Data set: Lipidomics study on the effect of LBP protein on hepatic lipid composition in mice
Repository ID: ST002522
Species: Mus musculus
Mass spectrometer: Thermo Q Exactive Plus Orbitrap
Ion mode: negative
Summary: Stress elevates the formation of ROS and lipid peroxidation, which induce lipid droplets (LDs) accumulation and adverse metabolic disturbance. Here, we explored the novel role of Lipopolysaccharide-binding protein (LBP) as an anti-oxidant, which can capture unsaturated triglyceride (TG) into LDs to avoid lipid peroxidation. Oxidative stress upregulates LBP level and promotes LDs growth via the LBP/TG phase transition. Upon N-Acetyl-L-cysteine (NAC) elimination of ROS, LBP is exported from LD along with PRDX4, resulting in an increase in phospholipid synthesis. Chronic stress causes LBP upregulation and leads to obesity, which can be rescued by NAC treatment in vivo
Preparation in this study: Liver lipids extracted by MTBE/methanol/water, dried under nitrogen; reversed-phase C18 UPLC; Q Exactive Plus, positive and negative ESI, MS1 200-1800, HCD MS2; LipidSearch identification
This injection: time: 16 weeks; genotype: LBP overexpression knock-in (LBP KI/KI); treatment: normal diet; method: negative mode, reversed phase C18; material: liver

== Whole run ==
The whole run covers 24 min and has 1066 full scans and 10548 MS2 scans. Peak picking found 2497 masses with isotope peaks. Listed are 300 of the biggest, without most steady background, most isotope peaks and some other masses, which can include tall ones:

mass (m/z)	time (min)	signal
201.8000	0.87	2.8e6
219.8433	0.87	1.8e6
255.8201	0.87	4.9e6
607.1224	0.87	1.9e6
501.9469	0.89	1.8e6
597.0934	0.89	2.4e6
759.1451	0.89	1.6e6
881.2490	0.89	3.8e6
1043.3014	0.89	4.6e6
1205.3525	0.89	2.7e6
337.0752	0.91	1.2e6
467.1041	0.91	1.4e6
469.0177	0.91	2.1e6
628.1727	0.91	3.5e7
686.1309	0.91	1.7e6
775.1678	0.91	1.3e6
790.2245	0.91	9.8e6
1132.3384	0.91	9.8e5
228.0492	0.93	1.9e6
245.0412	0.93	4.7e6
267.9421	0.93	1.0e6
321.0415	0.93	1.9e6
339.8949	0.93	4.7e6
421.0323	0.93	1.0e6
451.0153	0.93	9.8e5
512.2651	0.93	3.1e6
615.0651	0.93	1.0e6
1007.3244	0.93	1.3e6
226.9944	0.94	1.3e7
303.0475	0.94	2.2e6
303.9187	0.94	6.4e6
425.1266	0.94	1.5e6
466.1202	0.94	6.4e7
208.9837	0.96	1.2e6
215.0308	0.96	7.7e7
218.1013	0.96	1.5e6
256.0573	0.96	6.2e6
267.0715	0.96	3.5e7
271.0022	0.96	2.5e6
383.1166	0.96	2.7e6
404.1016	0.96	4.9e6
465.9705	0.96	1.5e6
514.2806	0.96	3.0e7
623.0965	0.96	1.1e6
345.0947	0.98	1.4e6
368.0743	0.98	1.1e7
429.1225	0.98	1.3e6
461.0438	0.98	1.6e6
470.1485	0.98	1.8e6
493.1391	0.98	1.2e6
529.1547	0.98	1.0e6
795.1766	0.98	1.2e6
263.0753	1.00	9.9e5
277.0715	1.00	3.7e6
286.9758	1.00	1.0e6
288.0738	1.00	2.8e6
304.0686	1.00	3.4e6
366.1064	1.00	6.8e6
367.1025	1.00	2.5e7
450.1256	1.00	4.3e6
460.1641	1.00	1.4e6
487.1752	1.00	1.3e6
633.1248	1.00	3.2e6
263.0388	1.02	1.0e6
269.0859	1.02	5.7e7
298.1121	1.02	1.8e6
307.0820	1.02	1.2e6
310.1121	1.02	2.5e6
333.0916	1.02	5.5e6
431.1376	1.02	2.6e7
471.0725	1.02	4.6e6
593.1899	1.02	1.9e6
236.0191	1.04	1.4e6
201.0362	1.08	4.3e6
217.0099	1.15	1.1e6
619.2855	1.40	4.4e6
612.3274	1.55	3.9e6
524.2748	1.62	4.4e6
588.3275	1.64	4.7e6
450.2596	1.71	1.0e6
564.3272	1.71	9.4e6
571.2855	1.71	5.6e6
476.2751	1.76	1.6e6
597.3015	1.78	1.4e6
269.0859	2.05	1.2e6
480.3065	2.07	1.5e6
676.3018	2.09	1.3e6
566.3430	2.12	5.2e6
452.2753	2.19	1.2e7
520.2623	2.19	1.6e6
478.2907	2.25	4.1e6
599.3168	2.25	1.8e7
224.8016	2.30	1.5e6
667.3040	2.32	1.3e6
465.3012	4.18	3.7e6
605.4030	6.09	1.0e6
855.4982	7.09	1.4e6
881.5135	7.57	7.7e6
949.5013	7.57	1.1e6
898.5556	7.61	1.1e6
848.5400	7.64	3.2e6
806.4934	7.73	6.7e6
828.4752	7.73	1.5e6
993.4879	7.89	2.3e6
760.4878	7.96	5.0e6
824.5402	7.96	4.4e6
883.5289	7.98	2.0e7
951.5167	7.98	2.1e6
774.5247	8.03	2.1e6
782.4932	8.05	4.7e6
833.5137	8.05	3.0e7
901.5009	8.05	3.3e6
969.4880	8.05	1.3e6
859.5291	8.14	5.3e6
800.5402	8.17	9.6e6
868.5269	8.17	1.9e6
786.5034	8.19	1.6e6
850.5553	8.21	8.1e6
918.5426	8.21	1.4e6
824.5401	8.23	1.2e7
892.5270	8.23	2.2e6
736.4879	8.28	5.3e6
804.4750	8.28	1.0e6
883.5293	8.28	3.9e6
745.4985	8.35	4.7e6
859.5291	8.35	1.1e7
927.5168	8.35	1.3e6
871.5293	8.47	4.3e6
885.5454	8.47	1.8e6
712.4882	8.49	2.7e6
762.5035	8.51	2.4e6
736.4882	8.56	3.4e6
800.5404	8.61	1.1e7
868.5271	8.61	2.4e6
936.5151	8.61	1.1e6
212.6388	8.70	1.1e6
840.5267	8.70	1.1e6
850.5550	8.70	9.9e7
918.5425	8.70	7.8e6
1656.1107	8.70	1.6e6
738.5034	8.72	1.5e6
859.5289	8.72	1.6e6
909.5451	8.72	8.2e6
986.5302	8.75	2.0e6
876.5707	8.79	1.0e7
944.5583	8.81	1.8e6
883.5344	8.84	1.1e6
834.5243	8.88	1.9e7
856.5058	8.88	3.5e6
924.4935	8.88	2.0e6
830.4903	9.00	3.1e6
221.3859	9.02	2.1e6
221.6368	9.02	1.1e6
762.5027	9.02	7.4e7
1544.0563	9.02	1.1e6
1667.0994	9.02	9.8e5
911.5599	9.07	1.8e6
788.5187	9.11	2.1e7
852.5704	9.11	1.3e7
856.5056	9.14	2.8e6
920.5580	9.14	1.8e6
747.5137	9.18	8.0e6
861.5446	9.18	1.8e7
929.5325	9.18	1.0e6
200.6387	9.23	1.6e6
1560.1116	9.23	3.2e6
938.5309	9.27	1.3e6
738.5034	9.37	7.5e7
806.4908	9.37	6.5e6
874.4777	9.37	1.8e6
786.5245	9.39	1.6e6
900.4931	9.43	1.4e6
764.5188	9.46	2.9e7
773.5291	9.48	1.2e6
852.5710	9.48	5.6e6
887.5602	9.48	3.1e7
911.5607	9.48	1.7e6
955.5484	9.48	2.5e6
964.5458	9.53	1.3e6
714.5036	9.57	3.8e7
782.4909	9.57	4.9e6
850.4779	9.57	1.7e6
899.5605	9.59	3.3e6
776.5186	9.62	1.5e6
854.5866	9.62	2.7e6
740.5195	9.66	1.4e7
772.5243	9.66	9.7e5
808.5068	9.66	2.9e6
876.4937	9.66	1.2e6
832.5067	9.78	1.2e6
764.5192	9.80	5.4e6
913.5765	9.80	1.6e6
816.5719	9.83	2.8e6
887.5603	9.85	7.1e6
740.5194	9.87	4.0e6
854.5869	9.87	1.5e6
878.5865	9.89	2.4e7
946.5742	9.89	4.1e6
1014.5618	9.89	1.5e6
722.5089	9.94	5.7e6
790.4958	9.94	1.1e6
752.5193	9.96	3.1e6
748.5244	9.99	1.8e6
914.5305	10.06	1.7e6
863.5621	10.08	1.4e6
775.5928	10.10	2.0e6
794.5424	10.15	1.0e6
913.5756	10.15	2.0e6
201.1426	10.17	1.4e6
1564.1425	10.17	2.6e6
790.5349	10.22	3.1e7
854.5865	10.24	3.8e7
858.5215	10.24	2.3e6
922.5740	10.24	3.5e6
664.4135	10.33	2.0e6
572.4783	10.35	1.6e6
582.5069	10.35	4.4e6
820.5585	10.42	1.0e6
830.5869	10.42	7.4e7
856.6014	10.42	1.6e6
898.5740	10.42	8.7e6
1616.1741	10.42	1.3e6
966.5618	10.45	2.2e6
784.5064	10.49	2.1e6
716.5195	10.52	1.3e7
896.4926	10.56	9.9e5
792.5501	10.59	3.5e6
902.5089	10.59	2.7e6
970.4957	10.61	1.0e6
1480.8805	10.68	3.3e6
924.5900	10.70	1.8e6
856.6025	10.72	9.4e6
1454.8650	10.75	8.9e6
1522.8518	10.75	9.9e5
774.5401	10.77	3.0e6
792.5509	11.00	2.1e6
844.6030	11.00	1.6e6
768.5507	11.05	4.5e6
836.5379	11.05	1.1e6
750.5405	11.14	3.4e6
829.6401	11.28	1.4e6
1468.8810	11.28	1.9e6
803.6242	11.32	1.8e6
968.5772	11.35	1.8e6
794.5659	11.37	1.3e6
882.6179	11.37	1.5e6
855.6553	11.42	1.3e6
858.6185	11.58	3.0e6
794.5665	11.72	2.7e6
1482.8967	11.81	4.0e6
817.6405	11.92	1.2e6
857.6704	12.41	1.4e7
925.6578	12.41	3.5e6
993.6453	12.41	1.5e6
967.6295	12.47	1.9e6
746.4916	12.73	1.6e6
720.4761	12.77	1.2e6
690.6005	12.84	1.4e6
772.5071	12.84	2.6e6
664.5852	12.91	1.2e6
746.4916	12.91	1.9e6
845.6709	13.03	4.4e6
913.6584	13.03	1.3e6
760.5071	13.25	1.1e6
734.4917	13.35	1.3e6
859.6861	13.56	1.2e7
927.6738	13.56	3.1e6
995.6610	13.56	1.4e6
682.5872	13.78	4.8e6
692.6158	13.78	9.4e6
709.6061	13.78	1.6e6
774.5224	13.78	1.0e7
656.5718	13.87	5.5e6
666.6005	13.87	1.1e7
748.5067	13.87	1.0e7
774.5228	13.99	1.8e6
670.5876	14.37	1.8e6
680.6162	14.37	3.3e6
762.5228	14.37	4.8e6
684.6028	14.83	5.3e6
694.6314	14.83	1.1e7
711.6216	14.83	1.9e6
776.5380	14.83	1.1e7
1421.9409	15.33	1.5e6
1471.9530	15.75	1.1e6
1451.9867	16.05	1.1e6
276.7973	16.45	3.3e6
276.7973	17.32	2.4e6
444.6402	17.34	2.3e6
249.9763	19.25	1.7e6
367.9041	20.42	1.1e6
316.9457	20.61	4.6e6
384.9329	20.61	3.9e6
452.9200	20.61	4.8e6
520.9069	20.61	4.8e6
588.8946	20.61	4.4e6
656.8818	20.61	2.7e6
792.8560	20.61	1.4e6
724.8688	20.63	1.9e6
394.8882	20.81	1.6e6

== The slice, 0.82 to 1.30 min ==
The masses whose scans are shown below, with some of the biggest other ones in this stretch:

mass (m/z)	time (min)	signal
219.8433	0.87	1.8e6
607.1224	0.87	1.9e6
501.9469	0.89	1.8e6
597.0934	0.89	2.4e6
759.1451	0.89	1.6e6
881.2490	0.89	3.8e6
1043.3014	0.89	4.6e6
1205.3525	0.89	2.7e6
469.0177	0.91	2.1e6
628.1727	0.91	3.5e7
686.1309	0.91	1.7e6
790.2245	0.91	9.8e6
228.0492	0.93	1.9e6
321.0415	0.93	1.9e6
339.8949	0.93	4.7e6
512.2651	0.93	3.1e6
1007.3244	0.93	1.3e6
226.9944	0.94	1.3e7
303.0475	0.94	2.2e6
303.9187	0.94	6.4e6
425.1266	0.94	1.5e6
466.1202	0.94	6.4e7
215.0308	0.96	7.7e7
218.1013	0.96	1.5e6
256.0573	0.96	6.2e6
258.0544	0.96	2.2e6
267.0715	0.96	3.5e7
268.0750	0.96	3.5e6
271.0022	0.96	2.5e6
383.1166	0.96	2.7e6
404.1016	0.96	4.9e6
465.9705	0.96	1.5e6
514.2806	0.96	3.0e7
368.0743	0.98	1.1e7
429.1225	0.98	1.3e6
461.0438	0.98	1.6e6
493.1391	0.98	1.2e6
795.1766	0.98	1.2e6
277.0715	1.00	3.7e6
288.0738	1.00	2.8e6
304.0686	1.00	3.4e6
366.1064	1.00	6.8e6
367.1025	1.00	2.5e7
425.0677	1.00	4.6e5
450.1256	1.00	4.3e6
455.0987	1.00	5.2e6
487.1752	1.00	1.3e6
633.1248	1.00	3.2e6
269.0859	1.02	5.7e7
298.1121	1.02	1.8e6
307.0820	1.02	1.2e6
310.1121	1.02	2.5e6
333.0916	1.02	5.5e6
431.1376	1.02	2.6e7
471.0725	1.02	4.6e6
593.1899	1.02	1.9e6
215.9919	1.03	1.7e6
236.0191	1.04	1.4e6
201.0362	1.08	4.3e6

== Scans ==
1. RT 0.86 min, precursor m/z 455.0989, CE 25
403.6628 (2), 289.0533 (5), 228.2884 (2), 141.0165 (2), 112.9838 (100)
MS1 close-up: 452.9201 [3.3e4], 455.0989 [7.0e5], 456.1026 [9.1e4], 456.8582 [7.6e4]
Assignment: Formula candidates: C22H20FN4O2S2- 0.25.

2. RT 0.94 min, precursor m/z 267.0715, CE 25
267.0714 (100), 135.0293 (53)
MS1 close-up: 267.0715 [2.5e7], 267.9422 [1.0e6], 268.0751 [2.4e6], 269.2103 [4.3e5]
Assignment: Composition C10H11N4O5-; not identified further. A better scan would help confirm this.

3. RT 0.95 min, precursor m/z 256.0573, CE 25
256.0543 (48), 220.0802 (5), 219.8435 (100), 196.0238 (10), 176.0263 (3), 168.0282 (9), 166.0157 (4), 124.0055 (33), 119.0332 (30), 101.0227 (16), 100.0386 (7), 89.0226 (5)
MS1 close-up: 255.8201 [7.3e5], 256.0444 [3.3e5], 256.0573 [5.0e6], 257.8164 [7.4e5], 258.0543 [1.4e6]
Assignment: Tentative composition C8H15ClNO6-.

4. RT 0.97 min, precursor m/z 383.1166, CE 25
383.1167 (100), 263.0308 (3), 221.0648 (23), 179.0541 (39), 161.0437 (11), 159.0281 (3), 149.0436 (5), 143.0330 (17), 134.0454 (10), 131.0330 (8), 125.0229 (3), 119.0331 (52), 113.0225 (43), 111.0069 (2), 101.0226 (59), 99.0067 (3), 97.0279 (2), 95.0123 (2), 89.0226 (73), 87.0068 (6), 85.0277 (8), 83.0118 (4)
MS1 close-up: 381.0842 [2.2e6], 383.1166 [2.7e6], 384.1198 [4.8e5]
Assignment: Likely formula C14H24O12 ([M-H]-, ion C14H23O12-). Class: Organooxygen compounds.
Peaks: 113.0225 = C5H5O3-; 119.0331 = C4H7O4-; 131.0330 = C5H7O4-; 143.0330 = C6H7O4-; 149.0436 = C5H9O5-; 159.0281 = C6H7O5-; 161.0437 = C6H9O5-; 179.0541 = C6H11O6-; 221.0648 = C8H13O7-; 383.1167 = C14H23O12- precursor
Structure candidates for C14H24O12 [M-H]-, most likely first: O=C(O)CC1OC(CO)C(OC2OC(CO)C(O)C(O)C2O)C(O)C1O, p=9%; 1-O-acetylmaltose, CC(=O)OC1OC(CO)C(OC2OC(CO)C(O)C(O)C2O)C(O)C1O, p=4%; none of these, p=87%

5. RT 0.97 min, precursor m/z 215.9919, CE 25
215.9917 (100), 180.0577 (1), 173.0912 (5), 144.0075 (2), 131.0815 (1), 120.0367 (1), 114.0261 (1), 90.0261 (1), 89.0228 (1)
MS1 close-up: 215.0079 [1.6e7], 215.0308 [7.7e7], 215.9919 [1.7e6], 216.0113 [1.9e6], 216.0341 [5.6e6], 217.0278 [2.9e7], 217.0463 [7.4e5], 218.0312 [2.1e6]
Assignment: Reads as inorganic or metal-containing ion. A better scan would help confirm this. The spectrum may be mixed.

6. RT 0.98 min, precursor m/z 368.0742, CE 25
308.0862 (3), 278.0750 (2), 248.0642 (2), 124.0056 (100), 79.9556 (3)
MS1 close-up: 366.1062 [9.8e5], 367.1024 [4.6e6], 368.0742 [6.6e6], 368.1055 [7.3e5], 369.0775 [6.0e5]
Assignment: Unknown.

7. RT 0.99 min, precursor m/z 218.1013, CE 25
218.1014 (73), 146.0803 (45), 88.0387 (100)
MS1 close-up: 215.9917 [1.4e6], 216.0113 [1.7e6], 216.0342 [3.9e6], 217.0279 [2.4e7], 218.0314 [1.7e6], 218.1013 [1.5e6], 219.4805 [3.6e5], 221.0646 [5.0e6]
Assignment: Tentative composition C9H16NO5-. A better scan would help confirm this. The spectrum may be mixed.

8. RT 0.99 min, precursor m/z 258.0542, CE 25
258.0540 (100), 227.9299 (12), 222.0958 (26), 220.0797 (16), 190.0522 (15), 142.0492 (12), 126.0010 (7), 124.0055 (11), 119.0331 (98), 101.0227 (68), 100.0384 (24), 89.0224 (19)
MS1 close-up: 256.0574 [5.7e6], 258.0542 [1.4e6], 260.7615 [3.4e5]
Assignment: Likely formula C8H15NO6 ([M+Cl]-, ion C8H15ClNO6-). What was isolated is the M+2 isotope of that ion.

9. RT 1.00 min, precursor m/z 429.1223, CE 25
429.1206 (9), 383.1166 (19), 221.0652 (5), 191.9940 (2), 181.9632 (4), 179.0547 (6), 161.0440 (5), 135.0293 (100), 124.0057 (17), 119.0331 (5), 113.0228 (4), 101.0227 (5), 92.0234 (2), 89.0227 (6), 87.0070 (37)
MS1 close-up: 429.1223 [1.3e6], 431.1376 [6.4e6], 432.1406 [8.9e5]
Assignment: Comes out with scan 4, and together they fit one molecule, C14H24O12, as [M-H]- there and [M+HCOO]- here. From this scan alone: Composition C16H21N4O10-; not identified further. Class: Purine nucleosides. A better scan would help confirm this.
Peaks: 113.0228 = C5H5O3-; 161.0440 = C6H9O5-; 179.0547 = C6H11O6-; 221.0652 = C8H13O7-; 383.1166 = C15H19N4O8-; 429.1206 = C16H21N4O10- precursor

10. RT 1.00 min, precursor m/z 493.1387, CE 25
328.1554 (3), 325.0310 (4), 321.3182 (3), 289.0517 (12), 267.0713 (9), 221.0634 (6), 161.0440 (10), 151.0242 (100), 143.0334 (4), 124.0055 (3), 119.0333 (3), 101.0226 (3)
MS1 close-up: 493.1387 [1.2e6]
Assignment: Tentative composition C17H25N4O13-.
Peaks: 143.0334 = C6H7O4-; 161.0440 = C6H9O5-; 267.0713 = C10H11N4O5-

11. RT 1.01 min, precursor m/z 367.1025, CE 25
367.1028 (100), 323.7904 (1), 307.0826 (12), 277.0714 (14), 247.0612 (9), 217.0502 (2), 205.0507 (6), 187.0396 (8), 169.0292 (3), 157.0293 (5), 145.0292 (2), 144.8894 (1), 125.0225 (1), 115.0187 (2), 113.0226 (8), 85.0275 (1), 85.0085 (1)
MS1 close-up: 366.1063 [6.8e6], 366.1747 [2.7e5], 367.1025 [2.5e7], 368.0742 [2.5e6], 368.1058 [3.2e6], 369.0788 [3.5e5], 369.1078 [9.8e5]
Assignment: Neutral losses: C6H10O5 to 205.0507, C6H12O6 to 187.0396.

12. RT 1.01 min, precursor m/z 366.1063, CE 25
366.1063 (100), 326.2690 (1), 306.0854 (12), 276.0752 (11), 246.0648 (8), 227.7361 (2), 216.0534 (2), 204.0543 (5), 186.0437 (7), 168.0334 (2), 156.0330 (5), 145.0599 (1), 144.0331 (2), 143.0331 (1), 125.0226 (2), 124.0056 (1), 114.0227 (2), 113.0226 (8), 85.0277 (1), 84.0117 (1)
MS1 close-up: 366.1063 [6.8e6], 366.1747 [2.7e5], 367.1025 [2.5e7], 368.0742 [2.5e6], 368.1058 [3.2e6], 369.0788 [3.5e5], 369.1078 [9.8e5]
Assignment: Neutral losses: C2H4O2 to 306.0854, C6H10O5 to 204.0543, C6H12O6 to 186.0437.

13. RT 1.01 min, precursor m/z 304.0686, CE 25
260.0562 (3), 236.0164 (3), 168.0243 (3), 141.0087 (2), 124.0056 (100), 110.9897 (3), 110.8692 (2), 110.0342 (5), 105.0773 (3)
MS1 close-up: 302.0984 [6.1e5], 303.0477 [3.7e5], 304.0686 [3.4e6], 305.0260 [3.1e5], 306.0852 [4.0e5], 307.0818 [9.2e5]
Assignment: Tentative composition C8H18NO9S-. Another ion of the same compound would help confirm this.
Peaks: 124.0056 = C2H6NO3S-

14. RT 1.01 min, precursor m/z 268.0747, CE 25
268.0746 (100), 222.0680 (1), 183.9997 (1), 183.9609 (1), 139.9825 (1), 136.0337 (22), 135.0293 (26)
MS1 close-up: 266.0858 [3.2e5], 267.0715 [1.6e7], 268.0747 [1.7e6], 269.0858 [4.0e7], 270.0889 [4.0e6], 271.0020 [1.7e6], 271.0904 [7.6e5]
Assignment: Composition C10H11N4O5-; not identified further. What was isolated is the M+1 isotope of that ion.

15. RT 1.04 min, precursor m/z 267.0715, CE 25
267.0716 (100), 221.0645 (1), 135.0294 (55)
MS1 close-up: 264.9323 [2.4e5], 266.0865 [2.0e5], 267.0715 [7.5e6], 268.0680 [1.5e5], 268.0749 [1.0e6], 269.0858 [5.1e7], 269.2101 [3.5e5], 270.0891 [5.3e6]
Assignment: Composition C10H11N4O5-; not identified further. A better scan would help confirm this.

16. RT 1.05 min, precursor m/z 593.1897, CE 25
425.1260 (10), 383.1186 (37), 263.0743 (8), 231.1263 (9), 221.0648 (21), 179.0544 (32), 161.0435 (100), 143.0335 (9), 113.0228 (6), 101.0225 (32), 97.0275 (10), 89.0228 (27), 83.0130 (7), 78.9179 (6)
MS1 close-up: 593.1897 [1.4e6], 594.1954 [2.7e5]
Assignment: Tentative composition C21H37O19-.
Peaks: 83.0130 = C4H3O2-; 89.0228 = C3H5O3-; 113.0228 = C5H5O3-; 143.0335 = C6H7O4-; 161.0435 = C6H9O5-; 179.0544 = C6H11O6-; 221.0648 = C8H13O7-; 263.0743 = C10H15O8-; 425.1260 = C16H25O13-

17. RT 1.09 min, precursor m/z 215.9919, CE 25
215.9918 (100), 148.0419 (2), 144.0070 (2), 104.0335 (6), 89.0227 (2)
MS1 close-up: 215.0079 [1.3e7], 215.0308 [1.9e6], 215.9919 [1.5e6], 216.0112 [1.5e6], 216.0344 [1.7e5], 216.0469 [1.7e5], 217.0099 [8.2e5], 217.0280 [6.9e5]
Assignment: Reads as inorganic or metal-containing ion. A better scan would help confirm this. The spectrum may be mixed.

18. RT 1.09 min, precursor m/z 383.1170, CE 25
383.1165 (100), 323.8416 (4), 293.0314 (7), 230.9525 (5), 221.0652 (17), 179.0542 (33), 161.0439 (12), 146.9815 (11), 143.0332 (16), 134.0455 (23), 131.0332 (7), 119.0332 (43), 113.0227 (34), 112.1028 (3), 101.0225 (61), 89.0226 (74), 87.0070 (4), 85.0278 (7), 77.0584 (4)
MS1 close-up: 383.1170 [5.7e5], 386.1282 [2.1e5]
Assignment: Likely formula C14H24O12 ([M-H]-, ion C14H23O12-).

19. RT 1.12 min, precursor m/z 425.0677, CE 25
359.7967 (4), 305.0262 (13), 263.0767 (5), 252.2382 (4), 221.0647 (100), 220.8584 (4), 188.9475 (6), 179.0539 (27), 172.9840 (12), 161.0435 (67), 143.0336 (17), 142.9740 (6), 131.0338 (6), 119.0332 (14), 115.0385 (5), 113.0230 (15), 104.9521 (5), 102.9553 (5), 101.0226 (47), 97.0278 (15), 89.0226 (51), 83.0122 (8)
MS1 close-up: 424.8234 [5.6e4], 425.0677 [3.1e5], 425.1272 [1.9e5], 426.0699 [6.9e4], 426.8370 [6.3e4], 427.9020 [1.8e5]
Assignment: No annotation.

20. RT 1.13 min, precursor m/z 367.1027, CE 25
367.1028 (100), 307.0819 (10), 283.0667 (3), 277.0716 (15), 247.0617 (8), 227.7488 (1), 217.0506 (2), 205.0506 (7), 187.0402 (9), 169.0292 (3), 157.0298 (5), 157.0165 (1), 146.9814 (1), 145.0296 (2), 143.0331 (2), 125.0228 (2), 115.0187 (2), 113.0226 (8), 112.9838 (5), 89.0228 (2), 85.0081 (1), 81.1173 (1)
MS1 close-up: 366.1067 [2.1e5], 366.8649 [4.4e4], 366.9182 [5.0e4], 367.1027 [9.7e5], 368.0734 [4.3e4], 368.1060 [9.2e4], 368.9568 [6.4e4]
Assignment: Neutral losses: C2H4O2 to 307.0819, C6H10O5 to 205.0506, C6H12O6 to 187.0402.

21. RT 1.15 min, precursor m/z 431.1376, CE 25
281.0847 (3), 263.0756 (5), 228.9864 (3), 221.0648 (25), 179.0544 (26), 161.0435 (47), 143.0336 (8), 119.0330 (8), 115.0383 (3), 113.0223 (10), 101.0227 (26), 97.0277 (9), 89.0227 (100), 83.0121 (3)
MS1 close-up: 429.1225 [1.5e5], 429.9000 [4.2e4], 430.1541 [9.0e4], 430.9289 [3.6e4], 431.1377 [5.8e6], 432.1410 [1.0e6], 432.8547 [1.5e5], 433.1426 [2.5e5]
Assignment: Tentative composition C15H27O14-.
Peaks: 101.0227 = C4H5O3-; 143.0336 = C6H7O4-; 161.0435 = C6H9O5-; 179.0544 = C6H11O6-; 221.0648 = C8H13O7-; 263.0756 = C10H15O8-

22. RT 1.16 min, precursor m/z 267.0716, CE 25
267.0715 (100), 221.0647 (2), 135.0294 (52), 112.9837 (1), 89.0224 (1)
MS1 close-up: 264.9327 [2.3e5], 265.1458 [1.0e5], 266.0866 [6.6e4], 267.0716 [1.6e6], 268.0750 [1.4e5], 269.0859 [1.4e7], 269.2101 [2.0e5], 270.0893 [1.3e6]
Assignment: Tentative composition C10H11N4O5-.

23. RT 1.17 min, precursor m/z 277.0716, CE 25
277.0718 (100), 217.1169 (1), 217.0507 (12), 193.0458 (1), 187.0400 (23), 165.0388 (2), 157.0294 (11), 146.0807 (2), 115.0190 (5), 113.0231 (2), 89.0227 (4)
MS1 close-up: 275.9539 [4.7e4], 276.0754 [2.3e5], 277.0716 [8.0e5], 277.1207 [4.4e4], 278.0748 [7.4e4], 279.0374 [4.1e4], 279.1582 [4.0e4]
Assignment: Neutral losses: C2H4O2 to 217.0507, C6H10O5 to 115.0190.

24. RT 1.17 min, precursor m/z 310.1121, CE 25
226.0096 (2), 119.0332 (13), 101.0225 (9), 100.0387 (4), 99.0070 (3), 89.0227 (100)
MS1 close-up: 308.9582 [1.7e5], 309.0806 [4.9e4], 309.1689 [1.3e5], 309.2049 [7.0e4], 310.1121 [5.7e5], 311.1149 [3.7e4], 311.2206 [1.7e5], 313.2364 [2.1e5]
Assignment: Tentative composition C11H20NO9-. Much of the strong signal is not assigned to this ion.

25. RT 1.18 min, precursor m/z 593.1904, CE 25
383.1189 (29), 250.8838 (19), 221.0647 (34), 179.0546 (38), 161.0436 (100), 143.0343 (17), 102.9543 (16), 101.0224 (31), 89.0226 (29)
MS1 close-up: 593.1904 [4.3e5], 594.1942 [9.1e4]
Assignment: Tentative composition C21H37O19-.
Peaks: 143.0343 = C6H7O4-; 161.0436 = C6H9O5-; 179.0546 = C6H11O6-; 221.0647 = C8H13O7-

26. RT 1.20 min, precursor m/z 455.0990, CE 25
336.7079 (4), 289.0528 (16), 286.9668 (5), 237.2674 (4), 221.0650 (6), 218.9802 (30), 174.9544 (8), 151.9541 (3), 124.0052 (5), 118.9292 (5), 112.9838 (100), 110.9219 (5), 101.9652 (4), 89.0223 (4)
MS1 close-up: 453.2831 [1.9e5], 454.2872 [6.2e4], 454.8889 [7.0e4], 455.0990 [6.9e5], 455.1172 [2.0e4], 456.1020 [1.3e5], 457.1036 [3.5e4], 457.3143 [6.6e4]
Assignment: Formula candidates: C22H20FN4O2S2- 0.38.

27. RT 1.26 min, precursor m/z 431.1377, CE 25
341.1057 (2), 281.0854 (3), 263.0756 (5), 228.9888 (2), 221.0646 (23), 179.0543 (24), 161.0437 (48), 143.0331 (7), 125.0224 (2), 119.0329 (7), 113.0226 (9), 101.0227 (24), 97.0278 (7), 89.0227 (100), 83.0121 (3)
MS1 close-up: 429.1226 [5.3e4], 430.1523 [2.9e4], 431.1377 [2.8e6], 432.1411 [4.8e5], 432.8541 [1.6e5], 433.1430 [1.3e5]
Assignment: Tentative composition C15H27O14-.
Peaks: 97.0278 = C5H5O2-; 101.0227 = C4H5O3-; 113.0226 = C5H5O3-; 143.0331 = C6H7O4-; 161.0437 = C6H9O5-; 179.0543 = C6H11O6-; 221.0646 = C8H13O7-; 263.0756 = C10H15O8-

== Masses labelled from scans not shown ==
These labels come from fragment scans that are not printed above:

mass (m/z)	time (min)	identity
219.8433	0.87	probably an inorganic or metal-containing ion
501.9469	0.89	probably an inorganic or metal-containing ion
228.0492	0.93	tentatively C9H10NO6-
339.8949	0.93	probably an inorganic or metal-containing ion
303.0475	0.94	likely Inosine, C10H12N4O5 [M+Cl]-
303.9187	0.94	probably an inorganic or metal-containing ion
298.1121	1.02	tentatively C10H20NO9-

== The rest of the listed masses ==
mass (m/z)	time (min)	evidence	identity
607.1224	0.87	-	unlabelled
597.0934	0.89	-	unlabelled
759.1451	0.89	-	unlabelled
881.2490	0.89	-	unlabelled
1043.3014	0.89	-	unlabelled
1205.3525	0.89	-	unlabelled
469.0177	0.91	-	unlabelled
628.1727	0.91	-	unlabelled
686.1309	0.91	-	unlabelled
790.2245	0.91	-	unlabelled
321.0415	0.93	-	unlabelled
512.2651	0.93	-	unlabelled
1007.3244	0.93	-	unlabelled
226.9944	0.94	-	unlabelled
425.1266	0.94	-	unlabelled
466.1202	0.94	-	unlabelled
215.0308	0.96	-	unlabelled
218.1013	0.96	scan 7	tentatively C9H16NO5- (the spectrum may be mixed)
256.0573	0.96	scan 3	tentatively C8H15ClNO6-
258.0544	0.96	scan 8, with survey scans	probably an isotope peak of 256.0573
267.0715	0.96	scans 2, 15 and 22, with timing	probably [M-H]- of the molecule that gives 303.0475 (likely Inosine)
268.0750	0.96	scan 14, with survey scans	probably an isotope peak of 267.0715
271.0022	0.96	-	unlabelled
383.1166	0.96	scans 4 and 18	probably C14H24O12 [M-H]-
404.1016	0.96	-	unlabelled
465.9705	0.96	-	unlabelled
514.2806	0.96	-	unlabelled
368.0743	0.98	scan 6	unlabelled
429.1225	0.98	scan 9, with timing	probably C16H21N4O10-, though it may just be [M+HCOO]- of the molecule that gives 383.1166 (C14H24O12)
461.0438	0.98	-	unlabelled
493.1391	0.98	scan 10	tentatively C17H25N4O13-
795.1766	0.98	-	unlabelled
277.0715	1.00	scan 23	unlabelled
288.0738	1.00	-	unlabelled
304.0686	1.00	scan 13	tentatively C8H18NO9S-
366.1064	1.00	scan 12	unlabelled
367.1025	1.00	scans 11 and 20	unlabelled
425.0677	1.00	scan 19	unlabelled
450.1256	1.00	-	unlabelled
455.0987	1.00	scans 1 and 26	unlabelled
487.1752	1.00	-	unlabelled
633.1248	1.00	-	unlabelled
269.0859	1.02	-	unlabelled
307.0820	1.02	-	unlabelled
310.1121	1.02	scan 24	tentatively C11H20NO9- (the spectrum may be mixed)
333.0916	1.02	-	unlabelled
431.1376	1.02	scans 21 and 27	tentatively C15H27O14-
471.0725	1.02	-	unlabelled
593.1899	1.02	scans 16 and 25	tentatively C21H37O19-
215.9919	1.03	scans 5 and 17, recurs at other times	probably an inorganic or metal-containing ion (perhaps background, or a peak's tail)
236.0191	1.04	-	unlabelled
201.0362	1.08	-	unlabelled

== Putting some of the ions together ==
- At 0.94 min, 2 masses probably come from one molecule, likely Inosine (C10H12N4O5): 303.0475 [M+Cl]- and 267.0715 [M-H]-.